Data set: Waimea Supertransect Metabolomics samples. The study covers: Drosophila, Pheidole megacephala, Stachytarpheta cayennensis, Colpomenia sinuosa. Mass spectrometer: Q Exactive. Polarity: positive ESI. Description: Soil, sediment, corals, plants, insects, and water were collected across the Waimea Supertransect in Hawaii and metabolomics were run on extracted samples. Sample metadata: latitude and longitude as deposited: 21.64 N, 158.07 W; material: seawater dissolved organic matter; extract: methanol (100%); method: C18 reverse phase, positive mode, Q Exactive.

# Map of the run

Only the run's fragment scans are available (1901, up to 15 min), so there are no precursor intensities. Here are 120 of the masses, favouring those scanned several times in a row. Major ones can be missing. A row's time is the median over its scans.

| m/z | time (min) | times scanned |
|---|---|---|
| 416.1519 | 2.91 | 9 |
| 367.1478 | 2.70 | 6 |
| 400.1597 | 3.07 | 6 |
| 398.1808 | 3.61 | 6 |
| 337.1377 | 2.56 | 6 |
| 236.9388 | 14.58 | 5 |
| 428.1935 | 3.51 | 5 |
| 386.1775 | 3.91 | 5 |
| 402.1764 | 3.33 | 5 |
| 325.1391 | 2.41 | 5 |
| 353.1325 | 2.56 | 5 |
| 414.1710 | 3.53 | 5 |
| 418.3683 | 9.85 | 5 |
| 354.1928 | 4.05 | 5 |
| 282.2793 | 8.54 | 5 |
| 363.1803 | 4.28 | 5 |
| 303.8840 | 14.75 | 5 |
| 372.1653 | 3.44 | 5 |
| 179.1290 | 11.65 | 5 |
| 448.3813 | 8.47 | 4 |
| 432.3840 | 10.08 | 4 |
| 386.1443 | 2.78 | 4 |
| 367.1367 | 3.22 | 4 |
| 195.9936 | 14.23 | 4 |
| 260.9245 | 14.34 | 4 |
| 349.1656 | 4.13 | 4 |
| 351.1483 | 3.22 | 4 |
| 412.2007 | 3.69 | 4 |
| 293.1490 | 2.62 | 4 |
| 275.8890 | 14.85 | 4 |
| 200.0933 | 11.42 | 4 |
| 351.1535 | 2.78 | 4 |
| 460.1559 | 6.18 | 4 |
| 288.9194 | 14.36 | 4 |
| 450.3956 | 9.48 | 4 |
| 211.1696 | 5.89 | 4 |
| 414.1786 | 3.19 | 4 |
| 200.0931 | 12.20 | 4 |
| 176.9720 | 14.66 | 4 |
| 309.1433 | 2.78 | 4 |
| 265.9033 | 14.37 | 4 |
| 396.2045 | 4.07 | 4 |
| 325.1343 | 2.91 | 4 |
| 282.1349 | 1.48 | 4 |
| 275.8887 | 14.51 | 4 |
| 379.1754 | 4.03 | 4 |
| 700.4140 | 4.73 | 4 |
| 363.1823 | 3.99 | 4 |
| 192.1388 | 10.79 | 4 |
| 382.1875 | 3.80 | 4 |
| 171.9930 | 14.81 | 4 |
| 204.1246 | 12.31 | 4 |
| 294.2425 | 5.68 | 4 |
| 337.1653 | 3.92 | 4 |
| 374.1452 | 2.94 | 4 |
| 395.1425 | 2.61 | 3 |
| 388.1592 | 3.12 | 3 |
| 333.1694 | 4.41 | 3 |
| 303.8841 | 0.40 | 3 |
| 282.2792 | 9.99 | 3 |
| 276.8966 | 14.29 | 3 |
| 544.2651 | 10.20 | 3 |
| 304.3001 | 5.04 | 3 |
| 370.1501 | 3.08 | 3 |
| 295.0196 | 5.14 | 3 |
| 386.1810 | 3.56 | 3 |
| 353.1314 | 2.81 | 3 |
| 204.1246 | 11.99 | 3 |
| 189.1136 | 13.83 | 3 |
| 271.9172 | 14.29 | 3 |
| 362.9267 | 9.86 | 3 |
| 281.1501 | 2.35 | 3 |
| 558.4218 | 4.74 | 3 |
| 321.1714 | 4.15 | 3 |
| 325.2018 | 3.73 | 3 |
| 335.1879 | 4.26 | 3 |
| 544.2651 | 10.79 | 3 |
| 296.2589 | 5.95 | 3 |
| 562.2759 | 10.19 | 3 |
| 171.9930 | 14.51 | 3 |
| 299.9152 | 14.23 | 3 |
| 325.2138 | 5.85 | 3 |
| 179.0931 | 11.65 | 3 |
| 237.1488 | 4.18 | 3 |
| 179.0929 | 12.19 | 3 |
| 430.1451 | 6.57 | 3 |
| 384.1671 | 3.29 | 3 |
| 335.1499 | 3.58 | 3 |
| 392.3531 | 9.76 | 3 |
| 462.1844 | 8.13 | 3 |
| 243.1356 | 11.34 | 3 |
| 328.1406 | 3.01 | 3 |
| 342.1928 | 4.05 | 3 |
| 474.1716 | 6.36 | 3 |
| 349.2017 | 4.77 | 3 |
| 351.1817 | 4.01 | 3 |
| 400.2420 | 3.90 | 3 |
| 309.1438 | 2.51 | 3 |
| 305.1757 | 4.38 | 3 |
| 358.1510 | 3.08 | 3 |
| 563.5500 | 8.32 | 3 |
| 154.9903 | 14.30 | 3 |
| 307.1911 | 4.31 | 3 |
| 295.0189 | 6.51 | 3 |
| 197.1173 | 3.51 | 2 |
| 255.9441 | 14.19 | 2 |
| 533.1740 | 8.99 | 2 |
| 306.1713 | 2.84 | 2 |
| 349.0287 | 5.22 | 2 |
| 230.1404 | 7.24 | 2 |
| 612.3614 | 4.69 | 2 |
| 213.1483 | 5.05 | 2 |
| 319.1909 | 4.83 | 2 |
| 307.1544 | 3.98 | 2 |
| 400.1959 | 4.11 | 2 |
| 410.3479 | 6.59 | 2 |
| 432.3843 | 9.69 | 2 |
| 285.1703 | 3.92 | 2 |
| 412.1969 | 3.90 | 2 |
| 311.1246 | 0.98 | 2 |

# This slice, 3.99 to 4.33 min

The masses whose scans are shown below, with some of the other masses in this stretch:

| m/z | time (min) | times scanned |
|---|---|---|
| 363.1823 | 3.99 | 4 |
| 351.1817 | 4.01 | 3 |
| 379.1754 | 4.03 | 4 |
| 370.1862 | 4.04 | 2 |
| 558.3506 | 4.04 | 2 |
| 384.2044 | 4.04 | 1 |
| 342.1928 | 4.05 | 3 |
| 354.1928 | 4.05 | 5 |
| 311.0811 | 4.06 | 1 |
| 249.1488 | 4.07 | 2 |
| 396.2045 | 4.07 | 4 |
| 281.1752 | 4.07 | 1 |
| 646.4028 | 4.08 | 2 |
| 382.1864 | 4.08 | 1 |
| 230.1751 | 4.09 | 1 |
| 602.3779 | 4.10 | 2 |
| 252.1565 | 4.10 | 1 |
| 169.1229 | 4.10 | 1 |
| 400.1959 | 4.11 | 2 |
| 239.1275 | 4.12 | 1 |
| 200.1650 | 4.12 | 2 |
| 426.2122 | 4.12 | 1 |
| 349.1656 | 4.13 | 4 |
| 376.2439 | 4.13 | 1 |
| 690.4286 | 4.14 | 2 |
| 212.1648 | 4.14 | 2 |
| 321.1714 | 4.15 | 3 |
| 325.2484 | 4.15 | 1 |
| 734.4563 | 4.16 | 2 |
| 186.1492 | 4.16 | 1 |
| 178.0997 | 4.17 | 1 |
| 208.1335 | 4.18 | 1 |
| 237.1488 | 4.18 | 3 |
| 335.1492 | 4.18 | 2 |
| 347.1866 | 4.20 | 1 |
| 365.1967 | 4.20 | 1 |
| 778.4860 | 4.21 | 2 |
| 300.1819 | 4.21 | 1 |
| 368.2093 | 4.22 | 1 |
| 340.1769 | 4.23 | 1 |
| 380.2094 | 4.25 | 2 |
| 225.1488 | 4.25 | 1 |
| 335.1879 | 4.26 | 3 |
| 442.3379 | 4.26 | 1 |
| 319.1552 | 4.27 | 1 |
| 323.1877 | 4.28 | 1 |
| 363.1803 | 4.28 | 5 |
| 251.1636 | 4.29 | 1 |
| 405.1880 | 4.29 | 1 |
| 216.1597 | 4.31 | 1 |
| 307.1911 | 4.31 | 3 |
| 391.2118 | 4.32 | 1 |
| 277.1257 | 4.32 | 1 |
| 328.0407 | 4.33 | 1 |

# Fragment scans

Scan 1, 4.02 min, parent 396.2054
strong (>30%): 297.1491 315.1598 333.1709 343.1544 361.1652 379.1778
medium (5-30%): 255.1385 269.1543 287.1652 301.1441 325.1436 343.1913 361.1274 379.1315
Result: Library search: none. No confident formula.

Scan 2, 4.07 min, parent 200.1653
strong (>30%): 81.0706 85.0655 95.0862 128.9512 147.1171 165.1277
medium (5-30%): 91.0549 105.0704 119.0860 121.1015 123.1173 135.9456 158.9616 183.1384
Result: Ion formula C11H22NO2+; adduct and structure open.
Peaks: m/z 81.0706 C6H9+ (C5H13NO2 lost); m/z 85.0655 C5H9O+ (C6H13NO lost); m/z 91.0549 C7H7+; m/z 95.0862 C7H11+ (C4H11NO2 lost); m/z 105.0704 C8H9+; m/z 119.0860 C9H11+; m/z 121.1015 C9H13+; m/z 123.1173 C9H15+ (C2H7NO2 lost); m/z 147.1171 C11H15+ (2 H2O + NH3 lost); m/z 165.1277 C11H17O+ (H2O + NH3 lost); m/z 183.1384 C11H19O2+ (NH3 lost)

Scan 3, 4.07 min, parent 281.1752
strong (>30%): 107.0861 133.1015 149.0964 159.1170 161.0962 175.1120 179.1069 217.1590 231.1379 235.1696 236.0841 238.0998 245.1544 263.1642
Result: Ion C16H25O4+, likely [M+H]+ of C16H24O4; structure open.
Peaks: m/z 107.0861 C8H11+ (C8H14O4 lost); m/z 133.1015 C10H13+ (C6H12O4 lost); m/z 149.0964 C10H13O+ (C6H12O3 lost); m/z 159.1170 C12H15+ (C4H10O4 lost); m/z 161.0962 C11H13O+ (C5H12O3 lost); m/z 175.1120 C12H15O+ (C4H10O3 lost); m/z 179.1069 C11H15O2+ (C5H10O2 lost); m/z 217.1590 C15H21O+ (CH2O2 + H2O lost); m/z 231.1379 C15H19O2+; m/z 235.1696 C15H23O2+ (CH2O2 lost); m/z 245.1544 C16H21O2+ (2 H2O lost); m/z 263.1642 C16H23O3+ (H2O lost)

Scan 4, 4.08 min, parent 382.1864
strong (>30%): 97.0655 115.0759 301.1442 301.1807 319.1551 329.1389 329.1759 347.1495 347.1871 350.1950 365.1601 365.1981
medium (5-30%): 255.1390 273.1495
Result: Ion C19H28NO7+, likely [M+NH4]+ of C19H24O7; structure open.
Peaks: m/z 97.0655 C6H9O+; m/z 115.0759 C6H11O2+; m/z 255.1390 C17H19O2+; m/z 273.1495 C17H21O3+ (C2H7NO4 lost); m/z 301.1442 C18H21O4+; m/z 319.1551 C18H23O5+ (CH5NO2 lost); m/z 329.1389 C19H21O5+ (2 H2O + NH3 lost); m/z 347.1495 C19H23O6+ (H2O + NH3 lost); m/z 365.1601 C19H25O7+ (NH3 lost)

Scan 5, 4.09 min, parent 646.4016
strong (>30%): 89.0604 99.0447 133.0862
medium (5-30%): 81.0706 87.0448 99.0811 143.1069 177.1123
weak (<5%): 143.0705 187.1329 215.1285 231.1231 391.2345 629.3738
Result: Ion C29H60NO14+, likely [M+NH4]+ of C29H56O14; structure open. Class: Carboxylic acids and derivatives.
Peaks: m/z 81.0706 C6H9+; m/z 87.0448 C4H7O2+; m/z 89.0604 C4H9O2+; m/z 99.0447 C5H7O2+; m/z 99.0811 C6H11O+; m/z 133.0862 C6H13O3+; m/z 143.0705 C7H11O3+; m/z 143.1069 C8H15O2+; m/z 177.1123 C8H17O4+; m/z 187.1329 C10H19O3+
Structure candidates for C29H56O14 [M+NH4]+, most likely first: C#CCOCCOCCOCCOCCOCCOCCOCCOCCOCCOCCOCCOCCOCCO: 21%; none of these: 79%

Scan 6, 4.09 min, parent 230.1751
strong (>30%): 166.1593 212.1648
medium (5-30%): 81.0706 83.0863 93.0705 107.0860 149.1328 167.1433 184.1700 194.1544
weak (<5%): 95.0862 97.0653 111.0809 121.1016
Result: Ion C12H24NO3+, likely [M+H]+ of C12H23NO3; structure open. Class: Fatty Acyls.
Peaks: m/z 81.0706 C6H9+ (C6H15NO3 lost); m/z 83.0863 C6H11+ (C6H13NO3 lost); m/z 93.0705 C7H9+; m/z 97.0653 C6H9O+ (C6H15NO2 lost); m/z 107.0860 C8H11+; m/z 121.1016 C9H13+; m/z 149.1328 C11H17+; m/z 166.1593 C11H20N+ (CH2O2 + H2O lost); m/z 167.1433 C11H19O+ (CH5NO2 lost); m/z 184.1700 C11H22NO+ (CH2O2 lost); m/z 194.1544 C12H20NO+ (2 H2O lost); m/z 212.1648 C12H22NO2+ (H2O lost)
Structure candidates for C12H23NO3 [M+H]+, most likely first: 12-amino-12-oxododecanoic acid, NC(=O)CCCCCCCCCCC(=O)O (in silico): 21%; none of these: 79%

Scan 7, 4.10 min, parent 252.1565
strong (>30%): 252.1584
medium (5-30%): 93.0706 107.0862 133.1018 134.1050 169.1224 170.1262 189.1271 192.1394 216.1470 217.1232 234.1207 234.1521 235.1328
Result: Elutes with scan 6, and the two masses fit one molecule, C12H23NO3, as [M+H]+ there and [M+Na]+ here. So this ion is probably C12H23NNaO3+.

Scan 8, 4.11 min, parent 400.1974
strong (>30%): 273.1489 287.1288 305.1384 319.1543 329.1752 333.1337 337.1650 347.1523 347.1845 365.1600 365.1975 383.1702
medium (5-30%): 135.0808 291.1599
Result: Ion C19H30NO8+, likely [M+NH4]+ of C19H26O8; structure open.
Peaks: m/z 135.0808 C9H11O+; m/z 273.1489 C17H21O3+; m/z 287.1288 C17H19O4+; m/z 291.1599 C17H23O4+ (C2H7NO4 lost); m/z 305.1384 C17H21O5+; m/z 319.1543 C18H23O5+; m/z 333.1337 C18H21O6+; m/z 337.1650 C18H25O6+ (CH5NO2 lost); m/z 365.1600 C19H25O7+ (H2O + NH3 lost); m/z 383.1702 C19H27O8+ (NH3 lost)

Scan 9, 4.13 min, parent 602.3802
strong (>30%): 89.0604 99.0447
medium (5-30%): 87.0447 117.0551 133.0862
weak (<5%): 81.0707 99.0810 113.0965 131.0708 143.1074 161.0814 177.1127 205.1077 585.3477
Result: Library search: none. Ranked ion formulas (unconfirmed): C33H52N3O7+ 0.50. Low-mass fragments fit 117.0551 C5H9O3+, 99.0447 C5H7O2+, 89.0604 C4H9O2+, 87.0447 C4H7O2+. Commonly read as 89.0604 (polyethylene glycol unit), though other structures fit.

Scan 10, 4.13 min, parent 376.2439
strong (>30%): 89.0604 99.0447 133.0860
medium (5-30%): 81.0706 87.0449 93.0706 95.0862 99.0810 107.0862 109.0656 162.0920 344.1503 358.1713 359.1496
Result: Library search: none. Ranked ion formulas (unconfirmed): C17H34N3O6+ 0.29. Low-mass fragments fit 109.0656 C7H9O+, 107.0862 C8H11+, 99.0810 C6H11O+, 99.0447 C5H7O2+, 95.0862 C7H11+, 93.0706 C7H9+, 89.0604 C4H9O2+, 87.0449 C4H7O2+, 81.0706 C6H9+. Commonly read as 89.0604 (polyethylene glycol unit), though other structures fit.

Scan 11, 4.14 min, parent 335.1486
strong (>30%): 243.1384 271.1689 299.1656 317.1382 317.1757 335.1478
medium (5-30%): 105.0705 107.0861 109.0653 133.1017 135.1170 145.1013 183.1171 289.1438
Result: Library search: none. No confident formula. Losses from the precursor: H2O to 317.1382, CH2O2 to 289.1438. Low-mass fragments fit 145.1013 C11H13+, 135.1170 C10H15+, 133.1017 C10H13+, 109.0653 C7H9O+, 107.0861 C8H11+, 105.0705 C8H9+.

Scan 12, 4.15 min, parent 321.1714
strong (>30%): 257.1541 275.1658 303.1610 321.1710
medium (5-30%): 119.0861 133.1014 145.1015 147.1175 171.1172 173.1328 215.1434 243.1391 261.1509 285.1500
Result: Ion C18H25O5+, likely [M+H]+ of C18H24O5; structure open.
Peaks: m/z 119.0861 C9H11+; m/z 133.1014 C10H13+ (C8H12O5 lost); m/z 145.1015 C11H13+ (C7H12O5 lost); m/z 147.1175 C11H15+ (C7H10O5 lost); m/z 171.1172 C13H15+ (C5H10O5 lost); m/z 173.1328 C13H17+ (C5H8O5 lost); m/z 215.1434 C15H19O+ (C3H6O4 lost); m/z 243.1391 C16H19O2+ (C2H6O3 lost); m/z 257.1541 C17H21O2+ (CH2O2 + H2O lost); m/z 275.1658 C17H23O3+ (CH2O2 lost); m/z 285.1500 C18H21O3+ (2 H2O lost); m/z 303.1610 C18H23O4+ (H2O lost); m/z 321.1710 C18H25O5+ (precursor)

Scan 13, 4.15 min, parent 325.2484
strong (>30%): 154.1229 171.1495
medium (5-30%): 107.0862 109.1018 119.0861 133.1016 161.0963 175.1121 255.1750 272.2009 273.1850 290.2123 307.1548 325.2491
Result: Ion C18H33N2O3+, likely [M+H]+ of C18H32N2O3; structure open. This scan alone may not settle the call.
Peaks: m/z 107.0862 C8H11+; m/z 109.1018 C8H13+; m/z 119.0861 C9H11+; m/z 133.1016 C10H13+ (C8H20N2O3 lost); m/z 154.1229 C9H16NO+ (C9H17NO2 lost); m/z 161.0963 C11H13O+; m/z 171.1495 C9H19N2O+ (C9H14O2 lost); m/z 175.1121 C12H15O+; m/z 272.2009 C18H26NO+ (2 H2O + NH3 lost); m/z 290.2123 C18H28NO2+ (H2O + NH3 lost); m/z 325.2491 C18H33N2O3+ (precursor)

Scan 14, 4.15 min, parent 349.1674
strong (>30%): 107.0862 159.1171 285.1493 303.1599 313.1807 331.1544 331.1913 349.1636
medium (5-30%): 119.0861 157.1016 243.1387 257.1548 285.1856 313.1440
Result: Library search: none. No confident formula. Low-mass fragments fit 159.1171 C12H15+, 157.1016 C12H13+, 119.0861 C9H11+, 107.0862 C8H11+.

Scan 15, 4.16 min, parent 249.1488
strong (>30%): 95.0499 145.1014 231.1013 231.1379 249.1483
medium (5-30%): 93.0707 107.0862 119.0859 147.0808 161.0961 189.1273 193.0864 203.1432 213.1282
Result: Ion C15H21O3+, likely [M+H]+ of C15H20O3; structure open.
Peaks: m/z 93.0707 C7H9+ (C8H12O3 lost); m/z 95.0499 C6H7O+ (C9H14O2 lost); m/z 107.0862 C8H11+ (C7H10O3 lost); m/z 119.0859 C9H11+ (C6H10O3 lost); m/z 145.1014 C11H13+ (C4H8O3 lost); m/z 147.0808 C10H11O+ (C5H10O2 lost); m/z 161.0961 C11H13O+ (C4H8O2 lost); m/z 189.1273 C13H17O+ (C2H4O2 lost); m/z 193.0864 C11H13O3+ (C4H8 lost); m/z 203.1432 C14H19O+ (CH2O2 lost); m/z 213.1282 C15H17O+ (2 H2O lost); m/z 231.1379 C15H19O2+ (H2O lost); m/z 249.1483 C15H21O3+ (precursor)

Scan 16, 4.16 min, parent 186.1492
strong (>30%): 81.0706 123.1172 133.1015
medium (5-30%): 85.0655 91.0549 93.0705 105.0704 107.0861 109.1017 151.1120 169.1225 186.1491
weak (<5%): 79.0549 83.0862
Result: Ion formula C10H20NO2+; adduct and structure open.
Peaks: m/z 79.0549 C6H7+; m/z 81.0706 C6H9+ (C4H11NO2 lost); m/z 83.0862 C6H11+ (C4H9NO2 lost); m/z 85.0655 C5H9O+ (C5H11NO lost); m/z 91.0549 C7H7+; m/z 93.0705 C7H9+; m/z 105.0704 C8H9+; m/z 107.0861 C8H11+; m/z 109.1017 C8H13+ (C2H7NO2 lost); m/z 123.1172 C9H15+ (CH5NO2 lost); m/z 133.1015 C10H13+ (2 H2O + NH3 lost); m/z 151.1120 C10H15O+ (H2O + NH3 lost); m/z 169.1225 C10H17O2+ (NH3 lost); m/z 186.1491 C10H20NO2+ (precursor)

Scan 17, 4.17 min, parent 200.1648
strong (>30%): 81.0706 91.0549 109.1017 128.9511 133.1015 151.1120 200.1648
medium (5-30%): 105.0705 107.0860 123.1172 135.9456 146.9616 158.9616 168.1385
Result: Ion formula C11H22NO2+; adduct and structure open.
Peaks: m/z 81.0706 C6H9+ (C5H13NO2 lost); m/z 91.0549 C7H7+; m/z 105.0705 C8H9+; m/z 107.0860 C8H11+; m/z 109.1017 C8H13+ (C3H9NO2 lost); m/z 123.1172 C9H15+ (C2H7NO2 lost); m/z 133.1015 C10H13+; m/z 151.1120 C10H15O+; m/z 168.1385 C10H18NO+ (CH4O lost); m/z 200.1648 C11H22NO2+ (precursor)

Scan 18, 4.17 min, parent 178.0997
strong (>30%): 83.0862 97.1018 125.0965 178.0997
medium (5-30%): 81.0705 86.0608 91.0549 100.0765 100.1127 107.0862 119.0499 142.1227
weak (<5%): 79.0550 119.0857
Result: [M+H]+ of C8H16ClNO; best candidate, uncertain: 8-chlorooctanamide, NC(=O)CCCCCCCCl. Class: Fatty Acyls.
Peaks: m/z 79.0550 C6H7+; m/z 81.0705 C6H9+; m/z 83.0862 C6H11+ (C2H6ClNO lost); m/z 86.0608 C4H8NO+ (C4H9Cl lost); m/z 97.1018 C7H13+ (CH4ClNO lost); m/z 100.0765 C5H10NO+ (C3H7Cl lost); m/z 100.1127 C6H14N+ (C2H3ClO lost); m/z 142.1227 C8H16NO+ (HCl lost); m/z 178.0997 C8H17ClNO+ (precursor)
Structure candidates for C8H16ClNO [M+H]+, most likely first: 8-chlorooctanamide, NC(=O)CCCCCCCCl: 64%; none of these: 36%

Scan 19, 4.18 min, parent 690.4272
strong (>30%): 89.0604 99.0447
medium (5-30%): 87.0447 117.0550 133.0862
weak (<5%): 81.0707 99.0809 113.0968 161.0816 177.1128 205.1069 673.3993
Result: Ion C31H64NO15+, likely [M+NH4]+ of C31H60O15; structure open. Class: Organooxygen compounds.
Peaks: m/z 87.0447 C4H7O2+; m/z 89.0604 C4H9O2+; m/z 99.0447 C5H7O2+; m/z 99.0809 C6H11O+; m/z 117.0550 C5H9O3+; m/z 133.0862 C6H13O3+; m/z 161.0816 C7H13O4+
Structure candidates for C31H60O15 [M+NH4]+, most likely first: C#CCOCCOCCOCCOCCOCCOCCOCCOCCOCCOCCOCCOCCOCCOCCO: 19%; C=CC(=O)OCCOCCOCCOCCOCCOCCOCCOCCOCCOCCOCCOCCOCCOCC: 6%; none of these: 75%

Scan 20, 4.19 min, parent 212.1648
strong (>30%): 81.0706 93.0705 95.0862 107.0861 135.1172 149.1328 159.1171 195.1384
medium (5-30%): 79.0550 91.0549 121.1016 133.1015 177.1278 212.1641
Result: Appears at about the same time as scan 6, and the two masses fit one molecule, C12H23NO3, as [M+H]+ there and [M+H-H2O]+ here. The ion is then C12H22NO2+.
Peaks: m/z 79.0550 C6H7+ (C6H15NO2 lost); m/z 81.0706 C6H9+ (C6H13NO2 lost); m/z 91.0549 C7H7+; m/z 93.0705 C7H9+ (C5H13NO2 lost); m/z 95.0862 C7H11+ (C5H11NO2 lost); m/z 107.0861 C8H11+ (C4H11NO2 lost); m/z 121.1016 C9H13+ (C3H9NO2 lost); m/z 133.1015 C10H13+; m/z 135.1172 C10H15+ (C2H7NO2 lost); m/z 149.1328 C11H17+ (CH5NO2 lost); m/z 159.1171 C12H15+ (2 H2O + NH3 lost); m/z 177.1278 C12H17O+ (H2O + NH3 lost); m/z 195.1384 C12H19O2+ (NH3 lost); m/z 212.1641 C12H22NO2+ (precursor)

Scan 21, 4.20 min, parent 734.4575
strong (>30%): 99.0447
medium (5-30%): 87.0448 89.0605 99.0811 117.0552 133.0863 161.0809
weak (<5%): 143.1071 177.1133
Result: Ion C33H68NO16+, likely [M+NH4]+ of C33H64O16; structure open.
Peaks: m/z 87.0448 C4H7O2+; m/z 89.0605 C4H9O2+; m/z 99.0447 C5H7O2+; m/z 99.0811 C6H11O+; m/z 117.0552 C5H9O3+; m/z 133.0863 C6H13O3+; m/z 161.0809 C7H13O4+

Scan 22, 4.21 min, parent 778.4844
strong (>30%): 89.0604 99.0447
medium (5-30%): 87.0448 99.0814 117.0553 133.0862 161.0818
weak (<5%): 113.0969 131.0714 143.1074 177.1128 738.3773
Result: Best ion formula, uncertain: C35H72NO17+. This scan alone may not settle the call.
Peaks: m/z 87.0448 C4H7O2+; m/z 89.0604 C4H9O2+; m/z 99.0447 C5H7O2+; m/z 99.0814 C6H11O+; m/z 117.0553 C5H9O3+; m/z 133.0862 C6H13O3+; m/z 161.0818 C7H13O4+

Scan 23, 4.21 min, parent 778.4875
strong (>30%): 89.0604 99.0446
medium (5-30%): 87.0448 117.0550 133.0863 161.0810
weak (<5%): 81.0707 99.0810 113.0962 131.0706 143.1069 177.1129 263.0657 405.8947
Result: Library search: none. No confident formula. Low-mass fragments fit 133.0863 C6H13O3+, 117.0550 C5H9O3+, 99.0446 C5H7O2+, 89.0604 C4H9O2+, 87.0448 C4H7O2+. Commonly read as 133.0863 (polyethylene glycol unit), 89.0604 (polyethylene glycol unit), though other structures fit.

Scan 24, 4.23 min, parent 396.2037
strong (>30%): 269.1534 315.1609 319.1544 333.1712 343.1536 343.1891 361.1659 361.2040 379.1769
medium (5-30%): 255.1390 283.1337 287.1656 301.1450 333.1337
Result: Ion C20H30NO7+, likely [M+NH4]+ of C20H26O7; structure open.
Peaks: m/z 255.1390 C17H19O2+; m/z 283.1337 C18H19O3+; m/z 287.1656 C18H23O3+ (C2H7NO4 lost); m/z 301.1450 C18H21O4+; m/z 315.1609 C19H23O4+; m/z 319.1544 C18H23O5+ (C2H7NO2 lost); m/z 333.1337 C18H21O6+; m/z 333.1712 C19H25O5+ (CH5NO2 lost); m/z 361.1659 C20H25O6+ (H2O + NH3 lost); m/z 379.1769 C20H27O7+ (NH3 lost)

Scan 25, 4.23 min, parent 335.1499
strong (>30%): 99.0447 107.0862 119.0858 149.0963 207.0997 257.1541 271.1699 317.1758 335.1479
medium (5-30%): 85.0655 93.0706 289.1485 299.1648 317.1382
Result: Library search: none. No confident formula. Low-mass fragments fit 119.0858 C9H11+, 107.0862 C8H11+, 99.0447 C5H7O2+, 93.0706 C7H9+, 85.0655 C5H9O+.

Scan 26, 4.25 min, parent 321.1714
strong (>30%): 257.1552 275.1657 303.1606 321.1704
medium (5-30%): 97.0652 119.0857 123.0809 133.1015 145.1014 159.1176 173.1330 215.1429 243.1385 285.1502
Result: Ion C18H25O5+, likely [M+H]+ of C18H24O5; structure open.
Peaks: m/z 97.0652 C6H9O+; m/z 119.0857 C9H11+; m/z 123.0809 C8H11O+ (C10H14O4 lost); m/z 133.1015 C10H13+ (C8H12O5 lost); m/z 145.1014 C11H13+ (C7H12O5 lost); m/z 159.1176 C12H15+ (C6H10O5 lost); m/z 173.1330 C13H17+ (C5H8O5 lost); m/z 243.1385 C16H19O2+ (C2H6O3 lost); m/z 257.1552 C17H21O2+ (CH2O2 + H2O lost); m/z 275.1657 C17H23O3+ (CH2O2 lost); m/z 285.1502 C18H21O3+ (2 H2O lost); m/z 303.1606 C18H23O4+ (H2O lost); m/z 321.1704 C18H25O5+ (precursor)

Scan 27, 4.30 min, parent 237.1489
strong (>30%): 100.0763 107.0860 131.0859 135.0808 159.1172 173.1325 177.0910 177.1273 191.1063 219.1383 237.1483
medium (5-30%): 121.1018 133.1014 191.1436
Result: Ion C14H21O3+, likely [M+H]+ of C14H20O3; structure open.
Peaks: m/z 107.0860 C8H11+ (C6H10O3 lost); m/z 121.1018 C9H13+ (C5H8O3 lost); m/z 131.0859 C10H11+ (C4H10O3 lost); m/z 133.1014 C10H13+ (C4H8O3 lost); m/z 135.0808 C9H11O+ (C5H10O2 lost); m/z 159.1172 C12H15+ (C2H6O3 lost); m/z 173.1325 C13H17+ (CH2O2 + H2O lost); m/z 177.0910 C11H13O2+ (C3H8O lost); m/z 177.1273 C12H17O+ (C2H4O2 lost); m/z 191.1436 C13H19O+ (CH2O2 lost); m/z 219.1383 C14H19O2+ (H2O lost); m/z 237.1483 C14H21O3+ (precursor)
Structure candidates for C14H20O3 [M+H]+, most likely first: CC(=O)C=C(C)C12OOC(C=C1C)CC2(C)C: 10%; none of these: 90%

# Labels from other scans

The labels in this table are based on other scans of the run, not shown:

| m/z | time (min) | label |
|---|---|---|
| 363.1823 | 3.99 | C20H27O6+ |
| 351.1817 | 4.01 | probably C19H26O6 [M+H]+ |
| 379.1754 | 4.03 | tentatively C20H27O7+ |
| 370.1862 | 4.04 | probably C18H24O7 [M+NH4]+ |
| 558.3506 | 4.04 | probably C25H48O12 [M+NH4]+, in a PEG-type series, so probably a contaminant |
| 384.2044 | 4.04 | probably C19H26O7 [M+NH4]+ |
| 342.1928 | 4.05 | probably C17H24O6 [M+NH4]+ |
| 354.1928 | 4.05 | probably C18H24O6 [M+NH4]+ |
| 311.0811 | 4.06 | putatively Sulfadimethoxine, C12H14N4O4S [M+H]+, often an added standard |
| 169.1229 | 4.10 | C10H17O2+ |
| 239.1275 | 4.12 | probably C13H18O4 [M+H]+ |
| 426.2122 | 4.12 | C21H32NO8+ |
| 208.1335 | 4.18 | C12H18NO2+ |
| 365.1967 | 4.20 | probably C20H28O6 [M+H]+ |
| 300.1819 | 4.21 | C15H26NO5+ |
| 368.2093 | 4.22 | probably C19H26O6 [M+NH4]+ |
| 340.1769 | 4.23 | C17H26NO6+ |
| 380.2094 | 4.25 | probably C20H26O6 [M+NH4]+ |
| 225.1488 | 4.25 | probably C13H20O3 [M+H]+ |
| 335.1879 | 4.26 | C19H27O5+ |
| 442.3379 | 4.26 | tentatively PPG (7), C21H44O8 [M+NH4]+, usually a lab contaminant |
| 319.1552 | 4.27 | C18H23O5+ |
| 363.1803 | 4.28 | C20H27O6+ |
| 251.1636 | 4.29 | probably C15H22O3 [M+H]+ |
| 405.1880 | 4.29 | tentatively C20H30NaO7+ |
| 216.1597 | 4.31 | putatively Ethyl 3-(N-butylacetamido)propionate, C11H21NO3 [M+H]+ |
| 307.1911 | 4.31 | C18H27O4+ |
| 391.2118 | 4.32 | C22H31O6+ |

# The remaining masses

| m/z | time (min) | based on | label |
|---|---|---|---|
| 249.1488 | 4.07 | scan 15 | probably C15H20O3 [M+H]+ |
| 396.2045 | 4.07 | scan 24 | probably C20H26O7 [M+NH4]+ |
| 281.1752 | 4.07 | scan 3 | probably C16H24O4 [M+H]+ |
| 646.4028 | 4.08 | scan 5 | probably C29H56O14 [M+NH4]+, in a PEG-type series, so probably a contaminant |
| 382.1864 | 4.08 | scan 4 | probably C19H24O7 [M+NH4]+ |
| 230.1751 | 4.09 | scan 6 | probably C12H23NO3 [M+H]+ |
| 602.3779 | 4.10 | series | probably an ethoxylated polymer, one of a series with steps of C2H4O |
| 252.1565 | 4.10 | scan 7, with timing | probably [M+Na]+ of the molecule that gives 230.1751 (C12H23NO3) |
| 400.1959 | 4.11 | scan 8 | probably C19H26O8 [M+NH4]+ |
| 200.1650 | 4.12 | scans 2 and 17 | C11H22NO2+ |
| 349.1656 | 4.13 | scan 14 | no label |
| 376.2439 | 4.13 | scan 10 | no label |
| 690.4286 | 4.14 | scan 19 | probably C31H60O15 [M+NH4]+, in a PEG-type series, so probably a contaminant |
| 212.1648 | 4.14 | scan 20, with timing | probably [M+H-H2O]+ of the molecule that gives 230.1751 (C12H23NO3) |
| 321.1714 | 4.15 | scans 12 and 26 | probably C18H24O5 [M+H]+ |
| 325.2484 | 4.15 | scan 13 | probably C18H32N2O3 [M+H]+ |
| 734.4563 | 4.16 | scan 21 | probably C33H64O16 [M+NH4]+, in a PEG-type series, so probably a contaminant |
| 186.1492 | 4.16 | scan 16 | C10H20NO2+ |
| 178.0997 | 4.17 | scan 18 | tentatively 8-chlorooctanamide, C8H16ClNO [M+H]+ |
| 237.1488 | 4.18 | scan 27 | probably C14H20O3 [M+H]+ |
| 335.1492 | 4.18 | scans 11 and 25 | no label |
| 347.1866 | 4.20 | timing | probably [M+H-H2O]+ of the molecule that gives 365.1967 (C20H28O6) |
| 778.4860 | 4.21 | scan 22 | tentatively C35H72NO17+ |
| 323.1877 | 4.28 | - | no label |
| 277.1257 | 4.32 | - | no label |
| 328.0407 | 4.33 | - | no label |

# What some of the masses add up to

- At 4.09 min, 3 masses probably come from one molecule, C12H23NO3: 230.1751 [M+H]+, 252.1565 [M+Na]+ and 212.1648 [M+H-H2O]+.
- At 4.20 min, 2 masses probably come from one molecule, C20H28O6: 365.1967 [M+H]+ and 347.1866 [M+H-H2O]+.